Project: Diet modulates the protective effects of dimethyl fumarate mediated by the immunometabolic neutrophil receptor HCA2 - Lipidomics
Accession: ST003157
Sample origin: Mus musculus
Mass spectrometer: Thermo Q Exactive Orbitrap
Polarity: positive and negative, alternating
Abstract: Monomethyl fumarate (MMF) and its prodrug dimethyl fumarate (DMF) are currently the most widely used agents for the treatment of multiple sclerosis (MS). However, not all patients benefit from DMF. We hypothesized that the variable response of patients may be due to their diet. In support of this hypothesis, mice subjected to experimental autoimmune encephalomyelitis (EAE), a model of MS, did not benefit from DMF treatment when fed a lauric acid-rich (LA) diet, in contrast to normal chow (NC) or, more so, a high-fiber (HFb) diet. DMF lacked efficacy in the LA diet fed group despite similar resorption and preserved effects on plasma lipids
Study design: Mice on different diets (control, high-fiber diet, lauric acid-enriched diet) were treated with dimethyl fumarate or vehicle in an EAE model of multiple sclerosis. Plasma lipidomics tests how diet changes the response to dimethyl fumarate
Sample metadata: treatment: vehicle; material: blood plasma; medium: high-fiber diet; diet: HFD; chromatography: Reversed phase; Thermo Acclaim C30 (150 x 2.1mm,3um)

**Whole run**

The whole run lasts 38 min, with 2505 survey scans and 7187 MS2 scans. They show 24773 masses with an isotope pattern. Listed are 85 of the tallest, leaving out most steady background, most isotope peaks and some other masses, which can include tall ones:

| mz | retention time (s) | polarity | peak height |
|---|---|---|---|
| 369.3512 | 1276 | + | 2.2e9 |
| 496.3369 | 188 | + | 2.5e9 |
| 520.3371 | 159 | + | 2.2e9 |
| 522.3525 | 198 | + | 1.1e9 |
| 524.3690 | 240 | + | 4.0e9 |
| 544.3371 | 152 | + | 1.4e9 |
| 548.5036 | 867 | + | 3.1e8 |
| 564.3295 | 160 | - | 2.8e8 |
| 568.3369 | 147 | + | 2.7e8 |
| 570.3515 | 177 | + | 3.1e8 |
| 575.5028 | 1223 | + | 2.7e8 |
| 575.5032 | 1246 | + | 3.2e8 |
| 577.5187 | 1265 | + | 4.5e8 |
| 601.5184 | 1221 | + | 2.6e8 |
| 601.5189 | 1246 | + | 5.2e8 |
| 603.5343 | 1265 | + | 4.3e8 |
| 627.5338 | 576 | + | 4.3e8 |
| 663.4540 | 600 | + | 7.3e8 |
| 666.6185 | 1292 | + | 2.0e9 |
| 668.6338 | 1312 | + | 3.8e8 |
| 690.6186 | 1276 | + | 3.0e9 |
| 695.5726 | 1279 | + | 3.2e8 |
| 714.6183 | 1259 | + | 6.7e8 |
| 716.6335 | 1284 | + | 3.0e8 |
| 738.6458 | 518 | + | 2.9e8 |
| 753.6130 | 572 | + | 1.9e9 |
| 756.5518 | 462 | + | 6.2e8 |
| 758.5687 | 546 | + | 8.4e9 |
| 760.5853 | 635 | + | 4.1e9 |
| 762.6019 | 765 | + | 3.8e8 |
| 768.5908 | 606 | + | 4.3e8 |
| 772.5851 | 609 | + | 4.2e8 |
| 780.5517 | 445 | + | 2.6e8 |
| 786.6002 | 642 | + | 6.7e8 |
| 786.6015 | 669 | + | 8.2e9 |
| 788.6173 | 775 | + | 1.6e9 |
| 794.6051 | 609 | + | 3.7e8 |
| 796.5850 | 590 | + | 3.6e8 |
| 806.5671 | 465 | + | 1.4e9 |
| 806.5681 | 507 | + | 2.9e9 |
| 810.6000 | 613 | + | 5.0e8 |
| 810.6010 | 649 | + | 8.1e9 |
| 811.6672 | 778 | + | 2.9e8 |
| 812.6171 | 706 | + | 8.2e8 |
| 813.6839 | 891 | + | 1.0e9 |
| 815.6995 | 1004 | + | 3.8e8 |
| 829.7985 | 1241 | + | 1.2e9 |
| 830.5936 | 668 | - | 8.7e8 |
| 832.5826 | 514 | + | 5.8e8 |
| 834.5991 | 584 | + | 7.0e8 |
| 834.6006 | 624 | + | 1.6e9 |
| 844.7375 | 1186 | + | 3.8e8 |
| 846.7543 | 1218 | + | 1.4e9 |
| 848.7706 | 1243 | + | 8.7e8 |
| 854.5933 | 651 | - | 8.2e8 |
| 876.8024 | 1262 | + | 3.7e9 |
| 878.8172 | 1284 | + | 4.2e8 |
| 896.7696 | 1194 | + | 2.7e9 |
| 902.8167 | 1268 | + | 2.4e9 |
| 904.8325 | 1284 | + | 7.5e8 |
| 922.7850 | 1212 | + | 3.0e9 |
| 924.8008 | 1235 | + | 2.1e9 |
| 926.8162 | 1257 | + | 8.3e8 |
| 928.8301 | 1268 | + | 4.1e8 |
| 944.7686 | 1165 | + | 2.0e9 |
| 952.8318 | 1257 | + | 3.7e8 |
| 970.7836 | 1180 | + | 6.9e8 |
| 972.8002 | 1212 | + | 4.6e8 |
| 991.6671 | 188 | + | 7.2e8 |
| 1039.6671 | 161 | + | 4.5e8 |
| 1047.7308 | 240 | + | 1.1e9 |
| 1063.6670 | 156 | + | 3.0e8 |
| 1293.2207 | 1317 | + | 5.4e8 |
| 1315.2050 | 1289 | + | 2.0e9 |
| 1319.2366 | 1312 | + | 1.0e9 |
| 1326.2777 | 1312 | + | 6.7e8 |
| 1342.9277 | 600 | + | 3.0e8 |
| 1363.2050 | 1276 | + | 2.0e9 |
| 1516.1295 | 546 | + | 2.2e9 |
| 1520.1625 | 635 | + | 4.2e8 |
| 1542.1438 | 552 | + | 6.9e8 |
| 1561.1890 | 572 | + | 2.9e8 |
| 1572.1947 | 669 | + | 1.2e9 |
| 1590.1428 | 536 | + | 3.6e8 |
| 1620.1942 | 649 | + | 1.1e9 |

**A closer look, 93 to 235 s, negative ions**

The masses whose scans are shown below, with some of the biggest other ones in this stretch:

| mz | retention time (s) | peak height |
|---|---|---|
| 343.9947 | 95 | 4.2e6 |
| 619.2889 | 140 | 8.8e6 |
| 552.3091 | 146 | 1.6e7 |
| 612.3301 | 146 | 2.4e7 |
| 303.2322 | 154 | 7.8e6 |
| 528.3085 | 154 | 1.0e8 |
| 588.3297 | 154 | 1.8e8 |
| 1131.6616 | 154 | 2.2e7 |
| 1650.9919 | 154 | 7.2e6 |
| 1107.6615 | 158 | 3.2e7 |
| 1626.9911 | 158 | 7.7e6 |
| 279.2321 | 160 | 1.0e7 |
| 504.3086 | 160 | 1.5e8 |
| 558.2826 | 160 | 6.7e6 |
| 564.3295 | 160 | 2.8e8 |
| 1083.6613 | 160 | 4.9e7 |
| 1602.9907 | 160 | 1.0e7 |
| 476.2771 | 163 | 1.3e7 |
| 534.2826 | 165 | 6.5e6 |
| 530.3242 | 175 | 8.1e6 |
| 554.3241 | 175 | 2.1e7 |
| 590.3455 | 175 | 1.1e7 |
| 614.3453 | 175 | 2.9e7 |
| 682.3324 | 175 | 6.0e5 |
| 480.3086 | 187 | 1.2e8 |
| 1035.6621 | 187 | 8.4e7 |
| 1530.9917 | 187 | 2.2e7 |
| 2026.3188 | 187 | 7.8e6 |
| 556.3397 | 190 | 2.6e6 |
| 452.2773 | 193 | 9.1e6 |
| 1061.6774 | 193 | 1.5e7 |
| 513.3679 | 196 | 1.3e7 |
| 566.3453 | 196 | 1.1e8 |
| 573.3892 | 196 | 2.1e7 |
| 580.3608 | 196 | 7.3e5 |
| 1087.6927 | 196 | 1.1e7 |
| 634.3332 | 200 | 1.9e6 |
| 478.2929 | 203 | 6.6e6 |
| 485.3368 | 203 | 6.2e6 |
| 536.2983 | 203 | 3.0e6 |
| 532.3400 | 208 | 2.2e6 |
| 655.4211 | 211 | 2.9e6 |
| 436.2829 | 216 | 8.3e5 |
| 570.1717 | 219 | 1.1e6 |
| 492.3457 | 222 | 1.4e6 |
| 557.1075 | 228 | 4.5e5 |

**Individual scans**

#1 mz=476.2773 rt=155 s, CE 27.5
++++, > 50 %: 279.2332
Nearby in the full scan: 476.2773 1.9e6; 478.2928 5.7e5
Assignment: Ion C23H43NO7P-, likely [M-H]- of C23H44NO7P; structure open.
Annotated peaks: 279.2332: C18H31O2- loss of C5H12NO5P

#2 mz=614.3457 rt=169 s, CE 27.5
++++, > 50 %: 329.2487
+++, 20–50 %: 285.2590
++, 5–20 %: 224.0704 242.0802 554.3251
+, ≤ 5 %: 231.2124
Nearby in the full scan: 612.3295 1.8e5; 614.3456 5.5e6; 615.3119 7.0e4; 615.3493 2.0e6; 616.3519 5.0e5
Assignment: Lipid: LPC 22:5 (C30H52NO7P, [M+HCOO]-).
Annotated peaks: 224.0704: C7H15NO5P- | 231.2124: C17H27- | 242.0802: C7H17NO6P- | 285.2590: C21H33- | 329.2487: C22H33O2- | 554.3251: C29H49NO7P- loss of C2H4O2

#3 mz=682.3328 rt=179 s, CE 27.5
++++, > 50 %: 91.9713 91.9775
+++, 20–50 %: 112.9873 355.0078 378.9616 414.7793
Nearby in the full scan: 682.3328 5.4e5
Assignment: Elutes with scan 2, and together they fit one molecule, C30H52NO7P, as [M+HCOO]- there and [M+HCOO+HCOONa]- here. So this ion is probably C32H54NNaO11P-.

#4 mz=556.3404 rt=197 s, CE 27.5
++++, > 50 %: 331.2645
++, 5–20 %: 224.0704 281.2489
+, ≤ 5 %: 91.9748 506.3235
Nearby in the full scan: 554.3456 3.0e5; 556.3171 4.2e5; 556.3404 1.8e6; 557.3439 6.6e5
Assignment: Ion C29H51NO7P-, likely [M-H]- of C29H52NO7P; structure open.
Annotated peaks: 224.0704: C7H15NO5P- | 281.2489: C18H33O2- | 331.2645: C22H35O2- | 506.3235: C25H49NO7P- loss of C4H2
Structure candidates for C29H52NO7P [M-H]-, most likely first: CCCCCC=CCC=CCC=CCC=CCCCCCC(=O)OCC(O)COP(=O)(O)OCCN(C)C (in silico), p=14% | not listed, p=86%

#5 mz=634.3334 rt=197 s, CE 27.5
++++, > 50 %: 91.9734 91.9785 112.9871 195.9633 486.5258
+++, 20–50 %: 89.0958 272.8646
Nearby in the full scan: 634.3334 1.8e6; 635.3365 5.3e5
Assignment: Tentative composition C30H53NO11P-. This ion alone may not settle the call. Much of the strong signal is not assigned to this ion.

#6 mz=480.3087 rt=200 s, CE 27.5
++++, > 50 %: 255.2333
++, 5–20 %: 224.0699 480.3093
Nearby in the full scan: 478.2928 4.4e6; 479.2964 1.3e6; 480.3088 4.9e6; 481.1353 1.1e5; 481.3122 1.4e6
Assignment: Ion C23H47NO7P-, likely [M-H]- of C23H48NO7P; structure open.
Annotated peaks: 224.0699: C7H15NO5P- | 255.2333: C16H31O2- | 480.3093: C23H47NO7P- precursor

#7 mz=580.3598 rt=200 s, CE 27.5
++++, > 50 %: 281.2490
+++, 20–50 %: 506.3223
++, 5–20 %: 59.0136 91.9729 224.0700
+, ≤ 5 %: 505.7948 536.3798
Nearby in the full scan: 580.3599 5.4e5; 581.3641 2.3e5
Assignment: Tentatively the lipid LPC 18:1 (C26H52NO7P, [M+CH3COO]-).
Annotated peaks: 59.0136: C2H3O2- | 224.0700: C7H15NO5P- | 281.2490: C18H33O2-

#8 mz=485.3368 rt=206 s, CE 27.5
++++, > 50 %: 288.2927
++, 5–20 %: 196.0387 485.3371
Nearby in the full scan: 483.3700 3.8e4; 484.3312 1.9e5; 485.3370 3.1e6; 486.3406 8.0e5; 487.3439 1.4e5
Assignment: Candidate ion formulas, none certain: C22H50N2O7P- 0.48.

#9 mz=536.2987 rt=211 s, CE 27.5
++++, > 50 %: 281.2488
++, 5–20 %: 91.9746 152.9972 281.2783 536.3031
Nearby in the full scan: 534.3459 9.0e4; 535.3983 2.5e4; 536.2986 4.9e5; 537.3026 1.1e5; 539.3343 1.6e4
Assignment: [M-H]- of C25H48NO9P; a weak lead is CCCCCCCCC=CCCCCCCCC(=O)OCC(O)COP(=O)(O)OCC(N)C(=O)OC or something close to it.
Annotated peaks: 152.9972: C3H6O5P- | 281.2488: C18H33O2- | 536.3031: C25H47NO9P- precursor
Structure candidates for C25H48NO9P [M-H]-, most likely first: CCCCCCCCC=CCCCCCCCC(=O)OCC(O)COP(=O)(O)OCC(N)C(=O)OC, p=35% | CCCCCCCCC=CCCCCCCCC(=O)OC(COC)COP(=O)(O)OCC(N)C(=O)O, p=8% | CCCCCCCCC=CCCCCCCCC(=O)OCC(COC)OP(=O)(O)OCC(N)C(=O)O, p=7% | CCCCCCCCC=CCCCCCCCC(=O)OCC(COP(=O)(O)OCC(N)C(=O)O)OC, p=5% | not listed, p=45%

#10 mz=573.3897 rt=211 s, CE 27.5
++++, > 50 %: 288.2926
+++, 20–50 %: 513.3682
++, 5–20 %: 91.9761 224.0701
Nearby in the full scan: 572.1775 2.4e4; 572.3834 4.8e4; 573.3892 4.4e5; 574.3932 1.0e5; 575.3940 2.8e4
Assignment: Losses from the precursor: C2H4O2 to 513.3682. Candidate ion formulas, none certain: C33H53N2O6- 0.24.

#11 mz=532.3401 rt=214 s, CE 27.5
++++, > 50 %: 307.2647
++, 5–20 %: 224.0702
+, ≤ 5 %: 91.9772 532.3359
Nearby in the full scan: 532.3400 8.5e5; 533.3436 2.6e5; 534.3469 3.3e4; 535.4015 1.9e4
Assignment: Ion C27H51NO7P-, likely [M-H]- of C27H52NO7P; structure open. Class: Glycerophospholipids.
Annotated peaks: 224.0702: C7H15NO5P- | 307.2647: C20H35O2-
Structure candidates for C27H52NO7P [M-H]-, most likely first: CCCCCC=CCC=CCCCCCCCCCC(=O)OCC(O)COP(=O)(O)OCCN(C)C (in silico), p=20% | not listed, p=80%

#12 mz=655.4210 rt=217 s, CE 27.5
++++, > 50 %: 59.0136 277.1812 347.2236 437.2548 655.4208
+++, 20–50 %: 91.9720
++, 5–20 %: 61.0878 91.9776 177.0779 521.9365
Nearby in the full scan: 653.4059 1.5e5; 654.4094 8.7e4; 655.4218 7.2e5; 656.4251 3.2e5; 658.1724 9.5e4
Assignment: [M-H]- of C39H60O8; a weak lead is CC(C)(C)c1cc(CCC(=O)OCC(CO)(CO)COC(=O)CCc2cc(C(C)(C)C)c(O)c(C(C)(C)C)c2)cc(C(C)(C)C)c1O or something close to it.
Annotated peaks: 59.0136: C2H3O2- | 177.0779: C7H13O5- | 277.1812: C17H25O3- | 347.2236: C21H31O4- | 437.2548: C24H37O7- | 655.4208: C39H59O8- precursor
Structure candidates for C39H60O8 [M-H]-, most likely first: CC(C)(C)c1cc(CCC(=O)OCC(CO)(CO)COC(=O)CCc2cc(C(C)(C)C)c(O)c(C(C)(C)C)c2)cc(C(C)(C)C)c1O, p=49% | not listed, p=51%

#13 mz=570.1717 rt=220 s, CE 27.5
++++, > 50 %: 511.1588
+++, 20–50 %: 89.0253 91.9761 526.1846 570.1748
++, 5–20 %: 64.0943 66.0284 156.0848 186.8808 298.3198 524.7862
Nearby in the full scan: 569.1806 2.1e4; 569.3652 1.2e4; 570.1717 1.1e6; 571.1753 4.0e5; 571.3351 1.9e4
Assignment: Losses from the precursor: CO2 to 526.1846. Low-mass fragments fit 89.0253 C3H5O3-. Possible markers: 89.0253 (lactate).

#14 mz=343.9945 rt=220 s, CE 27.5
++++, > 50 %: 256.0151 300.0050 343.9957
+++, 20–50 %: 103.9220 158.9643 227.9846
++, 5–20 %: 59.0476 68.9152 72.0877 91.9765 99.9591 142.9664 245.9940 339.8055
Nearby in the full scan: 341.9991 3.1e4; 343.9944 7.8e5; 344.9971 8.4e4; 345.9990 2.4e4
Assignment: Losses from the precursor: CO2 to 300.0050. Candidate ion formulas, none certain: C8H12NO10P2- 0.61. The first would be C8H13NO10P2 as [M-H]-. Under C8H12NO10P2-: assigned ions: 300.0050 C7H12NO8P2-, 256.0151 C6H12NO6P2-, 245.9940 C4H10NO7P2-, 227.9846 C4H8NO6P2-, 142.9664 CH5O4P2-.

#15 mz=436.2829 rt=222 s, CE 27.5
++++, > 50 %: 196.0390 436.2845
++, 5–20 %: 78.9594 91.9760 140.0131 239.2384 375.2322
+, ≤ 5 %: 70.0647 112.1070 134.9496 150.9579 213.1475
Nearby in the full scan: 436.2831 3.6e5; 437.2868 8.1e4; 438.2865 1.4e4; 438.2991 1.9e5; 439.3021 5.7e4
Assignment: Ion formula C21H43NO6P-; adduct and structure open.
Annotated peaks: 78.9594: O3P- | 134.9496: C2O5P- | 140.0131: C2H7NO4P- | 196.0390: C5H11NO5P- | 239.2384: C16H31O- loss of C5H12NO5P | 375.2322: C19H36O5P- loss of C2H7NO | 436.2845: C21H43NO6P- precursor

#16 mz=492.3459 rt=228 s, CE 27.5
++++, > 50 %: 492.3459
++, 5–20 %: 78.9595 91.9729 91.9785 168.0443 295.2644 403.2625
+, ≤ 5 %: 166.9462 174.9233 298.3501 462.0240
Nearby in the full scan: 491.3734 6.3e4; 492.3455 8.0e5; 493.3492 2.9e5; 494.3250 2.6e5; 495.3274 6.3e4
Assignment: Tentative composition C25H51NO6P-.
Annotated peaks: 78.9595: O3P- | 168.0443: C4H11NO4P- | 295.2644: C19H35O2- loss of C6H16NO4P | 298.3501: C20H44N- loss of C5H7O6P | 403.2625: C21H40O5P- loss of C4H11NO | 492.3459: C25H51NO6P- precursor
Structure candidates for C25H52NO6P [M-H]-, most likely first: CCCCCCCCC=CCCCCCCCCOCC(O)COP(=O)(O)OCCN(C)C, p=26% | not listed, p=74%

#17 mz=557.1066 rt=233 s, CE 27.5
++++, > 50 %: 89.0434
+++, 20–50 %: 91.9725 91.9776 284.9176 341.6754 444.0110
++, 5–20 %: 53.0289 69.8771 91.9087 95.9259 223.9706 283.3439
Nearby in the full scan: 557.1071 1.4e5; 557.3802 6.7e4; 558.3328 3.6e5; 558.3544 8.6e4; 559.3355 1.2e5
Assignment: Reads as inorganic or metal-containing ion.

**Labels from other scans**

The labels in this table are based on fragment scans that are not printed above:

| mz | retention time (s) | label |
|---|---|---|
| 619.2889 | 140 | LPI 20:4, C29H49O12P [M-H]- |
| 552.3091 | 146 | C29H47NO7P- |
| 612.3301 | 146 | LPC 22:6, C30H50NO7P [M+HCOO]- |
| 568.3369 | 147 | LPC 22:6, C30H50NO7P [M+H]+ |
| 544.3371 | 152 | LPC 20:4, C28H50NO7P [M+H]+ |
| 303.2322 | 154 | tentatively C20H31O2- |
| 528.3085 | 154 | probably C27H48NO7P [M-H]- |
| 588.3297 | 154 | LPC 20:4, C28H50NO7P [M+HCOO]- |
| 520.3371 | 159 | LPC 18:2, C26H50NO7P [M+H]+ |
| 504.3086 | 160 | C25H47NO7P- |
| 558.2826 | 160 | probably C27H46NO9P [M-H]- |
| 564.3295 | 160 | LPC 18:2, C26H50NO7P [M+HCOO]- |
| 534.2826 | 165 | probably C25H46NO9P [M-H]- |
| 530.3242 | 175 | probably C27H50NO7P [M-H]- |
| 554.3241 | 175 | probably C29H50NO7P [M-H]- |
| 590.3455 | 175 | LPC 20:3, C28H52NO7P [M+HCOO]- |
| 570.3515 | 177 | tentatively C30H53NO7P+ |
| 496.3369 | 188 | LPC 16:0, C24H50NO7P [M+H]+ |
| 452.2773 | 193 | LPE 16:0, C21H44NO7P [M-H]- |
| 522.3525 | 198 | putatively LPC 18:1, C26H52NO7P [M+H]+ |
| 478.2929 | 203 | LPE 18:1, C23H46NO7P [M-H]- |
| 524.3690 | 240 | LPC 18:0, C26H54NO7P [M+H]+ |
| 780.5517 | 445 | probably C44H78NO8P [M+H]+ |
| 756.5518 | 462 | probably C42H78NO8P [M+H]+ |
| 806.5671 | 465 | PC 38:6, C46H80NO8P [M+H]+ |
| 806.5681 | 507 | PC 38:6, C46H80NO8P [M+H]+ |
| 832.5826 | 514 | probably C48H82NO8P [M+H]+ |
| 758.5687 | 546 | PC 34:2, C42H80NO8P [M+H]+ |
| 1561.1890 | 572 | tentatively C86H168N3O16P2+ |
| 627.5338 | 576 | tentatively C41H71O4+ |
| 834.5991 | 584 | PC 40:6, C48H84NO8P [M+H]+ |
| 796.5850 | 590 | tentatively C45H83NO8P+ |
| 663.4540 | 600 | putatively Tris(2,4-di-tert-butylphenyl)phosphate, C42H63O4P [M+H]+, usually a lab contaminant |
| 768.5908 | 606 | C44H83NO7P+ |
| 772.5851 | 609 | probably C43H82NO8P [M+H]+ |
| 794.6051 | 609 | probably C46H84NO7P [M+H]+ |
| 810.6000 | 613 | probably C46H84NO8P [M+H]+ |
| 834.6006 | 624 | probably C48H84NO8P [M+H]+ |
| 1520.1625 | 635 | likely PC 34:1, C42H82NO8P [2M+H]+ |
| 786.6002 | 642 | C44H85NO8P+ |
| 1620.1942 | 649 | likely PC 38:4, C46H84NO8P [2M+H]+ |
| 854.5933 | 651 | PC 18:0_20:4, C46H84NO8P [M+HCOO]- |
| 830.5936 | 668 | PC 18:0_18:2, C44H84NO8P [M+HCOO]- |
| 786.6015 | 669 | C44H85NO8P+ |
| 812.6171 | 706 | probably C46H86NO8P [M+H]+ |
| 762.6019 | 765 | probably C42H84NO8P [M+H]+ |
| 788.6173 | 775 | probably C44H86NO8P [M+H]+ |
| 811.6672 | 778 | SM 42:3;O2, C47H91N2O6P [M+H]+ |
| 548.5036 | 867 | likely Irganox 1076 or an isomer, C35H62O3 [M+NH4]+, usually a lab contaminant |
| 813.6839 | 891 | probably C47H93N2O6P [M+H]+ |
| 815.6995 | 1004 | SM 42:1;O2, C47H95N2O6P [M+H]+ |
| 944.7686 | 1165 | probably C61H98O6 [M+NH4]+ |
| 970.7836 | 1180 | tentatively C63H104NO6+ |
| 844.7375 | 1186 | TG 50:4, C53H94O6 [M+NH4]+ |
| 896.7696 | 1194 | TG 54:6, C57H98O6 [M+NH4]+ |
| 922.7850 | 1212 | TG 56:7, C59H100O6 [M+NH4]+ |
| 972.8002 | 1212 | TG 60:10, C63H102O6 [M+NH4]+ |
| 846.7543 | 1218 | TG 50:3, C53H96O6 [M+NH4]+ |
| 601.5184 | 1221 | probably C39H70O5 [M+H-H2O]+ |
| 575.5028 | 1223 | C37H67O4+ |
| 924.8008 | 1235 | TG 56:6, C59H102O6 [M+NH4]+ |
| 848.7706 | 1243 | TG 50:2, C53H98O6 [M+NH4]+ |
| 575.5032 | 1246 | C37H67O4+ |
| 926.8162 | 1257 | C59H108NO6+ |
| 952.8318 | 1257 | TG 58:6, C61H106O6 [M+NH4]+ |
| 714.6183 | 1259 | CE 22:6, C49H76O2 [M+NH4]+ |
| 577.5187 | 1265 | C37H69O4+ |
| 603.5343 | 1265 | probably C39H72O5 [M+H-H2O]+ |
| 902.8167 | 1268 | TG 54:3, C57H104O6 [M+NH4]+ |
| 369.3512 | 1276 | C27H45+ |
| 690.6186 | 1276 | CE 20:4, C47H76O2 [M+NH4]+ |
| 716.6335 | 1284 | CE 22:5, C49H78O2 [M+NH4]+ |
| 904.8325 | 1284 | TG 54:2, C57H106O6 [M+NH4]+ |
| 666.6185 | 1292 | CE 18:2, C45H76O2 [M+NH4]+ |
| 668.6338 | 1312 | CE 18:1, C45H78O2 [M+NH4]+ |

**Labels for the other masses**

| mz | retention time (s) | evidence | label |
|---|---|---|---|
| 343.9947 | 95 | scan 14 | no label |
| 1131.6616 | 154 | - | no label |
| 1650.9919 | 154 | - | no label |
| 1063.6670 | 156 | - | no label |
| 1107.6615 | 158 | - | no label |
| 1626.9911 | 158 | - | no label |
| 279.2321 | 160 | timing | probably an in-source fragment of the molecule that gives 476.2771 (C23H44NO7P) |
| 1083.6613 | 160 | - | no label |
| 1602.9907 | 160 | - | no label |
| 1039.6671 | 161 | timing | probably [2M+H]+ of the molecule that gives 520.3371 (LPC 18:2) |
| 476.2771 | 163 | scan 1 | probably C23H44NO7P [M-H]- |
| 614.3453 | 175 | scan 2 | LPC 22:5, C30H52NO7P [M+HCOO]- |
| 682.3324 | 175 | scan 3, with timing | probably [M+HCOO+HCOONa]- of the molecule that gives 614.3453 (LPC 22:5) |
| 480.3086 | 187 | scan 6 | probably C23H48NO7P [M-H]- |
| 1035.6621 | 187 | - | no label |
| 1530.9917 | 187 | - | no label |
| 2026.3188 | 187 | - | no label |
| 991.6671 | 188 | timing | probably [2M+H]+ of the molecule that gives 496.3369 (LPC 16:0) |
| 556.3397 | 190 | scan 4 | probably C29H52NO7P [M-H]- |
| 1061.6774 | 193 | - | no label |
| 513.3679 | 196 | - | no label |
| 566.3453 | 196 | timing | probably [M+HCOO]- of the molecule that gives 580.3608 (tentatively LPC 18:1) |
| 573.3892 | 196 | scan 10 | no label |
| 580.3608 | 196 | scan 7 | tentatively LPC 18:1, C26H52NO7P [M+CH3COO]- |
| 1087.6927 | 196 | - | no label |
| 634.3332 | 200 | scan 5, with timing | tentatively C30H53NO11P- (the spectrum may be mixed), though it may just be [M+CF3COO]- of the molecule that gives 580.3608 (tentatively LPC 18:1) |
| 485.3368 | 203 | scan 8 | no label |
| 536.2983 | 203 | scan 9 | tentatively CCCCCCCCC=CCCCCCCCC(=O)OCC(O)COP(=O)(O)OCC(N)C(=O)OC or an isomer, C25H48NO9P [M-H]- |
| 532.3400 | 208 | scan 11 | probably C27H52NO7P [M-H]- |
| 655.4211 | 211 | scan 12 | tentatively CC(C)(C)c1cc(CCC(=O)OCC(CO)(CO)COC(=O)CCc2cc(C(C)(C)C)c(O)c(C(C)(C)C)c2)cc(C(C)(C)C)c1O or an isomer, C39H60O8 [M-H]-, usually a lab contaminant |
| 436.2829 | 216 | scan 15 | C21H43NO6P- |
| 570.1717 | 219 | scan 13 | no label |
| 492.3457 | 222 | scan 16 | tentatively C25H51NO6P- |
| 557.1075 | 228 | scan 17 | probably an inorganic or metal-containing ion |
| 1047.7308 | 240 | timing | probably [2M+H]+ of the molecule that gives 524.3690 (LPC 18:0) |
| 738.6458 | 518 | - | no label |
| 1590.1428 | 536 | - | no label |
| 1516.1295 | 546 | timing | probably [2M+H]+ of the molecule that gives 758.5687 (PC 34:2) |
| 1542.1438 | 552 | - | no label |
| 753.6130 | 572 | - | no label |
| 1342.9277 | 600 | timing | probably [2M+NH4]+ of the molecule that gives 663.4540 (putatively Tris(2,4-di-tert-butylphenyl)phosphate), usually a lab contaminant |
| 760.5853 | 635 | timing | probably [M+H]+ of the molecule that gives 1520.1625 (likely PC 34:1) |
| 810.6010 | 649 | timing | probably [M+H]+ of the molecule that gives 1620.1942 (likely PC 38:4) |
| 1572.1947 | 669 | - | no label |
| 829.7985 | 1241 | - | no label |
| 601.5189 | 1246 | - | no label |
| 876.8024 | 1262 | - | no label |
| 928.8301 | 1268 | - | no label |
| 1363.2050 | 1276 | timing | probably [2M+NH4]+ of the molecule that gives 690.6186 (CE 20:4) |
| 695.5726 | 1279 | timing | probably [M+Na]+ of the molecule that gives 690.6186 (CE 20:4) |
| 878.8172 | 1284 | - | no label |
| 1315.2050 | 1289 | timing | probably [2M+NH4]+ of the molecule that gives 666.6185 (CE 18:2) |
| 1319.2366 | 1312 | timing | probably [2M+NH4]+ of the molecule that gives 668.6338 (CE 18:1) |
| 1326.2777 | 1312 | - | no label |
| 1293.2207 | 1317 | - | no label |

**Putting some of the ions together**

- At 159 s, 2 masses probably come from one molecule, LPC 18:2 (C26H50NO7P): 520.3371 [M+H]+ and 1039.6671 [2M+H]+.
- At 163 s, 2 masses probably come from one molecule, C23H44NO7P: 476.2771 [M-H]- and 279.2321 fragment.
- At 175 s, 2 masses probably come from one molecule, LPC 22:5 (C30H52NO7P): 614.3453 [M+HCOO]- and 682.3324 [M+HCOO+HCOONa]-.
- At 188 s, 2 masses probably come from one molecule, LPC 16:0 (C24H50NO7P): 496.3369 [M+H]+ and 991.6671 [2M+H]+.
- At 196 s, 2 masses probably come from one molecule, tentatively LPC 18:1 (C26H52NO7P): 580.3608 [M+CH3COO]- and 566.3453 [M+HCOO]-.
- At 240 s, 2 masses probably come from one molecule, LPC 18:0 (C26H54NO7P): 524.3690 [M+H]+ and 1047.7308 [2M+H]+.
- At 546 s, 2 masses probably come from one molecule, PC 34:2 (C42H80NO8P): 758.5687 [M+H]+ and 1516.1295 [2M+H]+.
- At 600 s, 2 masses probably come from one molecule, putatively Tris(2,4-di-tert-butylphenyl)phosphate (C42H63O4P), usually a lab contaminant: 663.4540 [M+H]+ and 1342.9277 [2M+NH4]+.
- At 635 s, 2 masses probably come from one molecule, likely PC 34:1 (C42H82NO8P): 1520.1625 [2M+H]+ and 760.5853 [M+H]+.
- At 649 s, 2 masses probably come from one molecule, likely PC 38:4 (C46H84NO8P): 1620.1942 [2M+H]+ and 810.6010 [M+H]+.
- At 1276 s, 3 masses probably come from one molecule, CE 20:4 (C47H76O2): 690.6186 [M+NH4]+, 695.5726 [M+Na]+ and 1363.2050 [2M+NH4]+.
- At 1292 s, 2 masses probably come from one molecule, CE 18:2 (C45H76O2): 666.6185 [M+NH4]+ and 1315.2050 [2M+NH4]+.
- At 1312 s, 2 masses probably come from one molecule, CE 18:1 (C45H78O2): 668.6338 [M+NH4]+ and 1319.2366 [2M+NH4]+.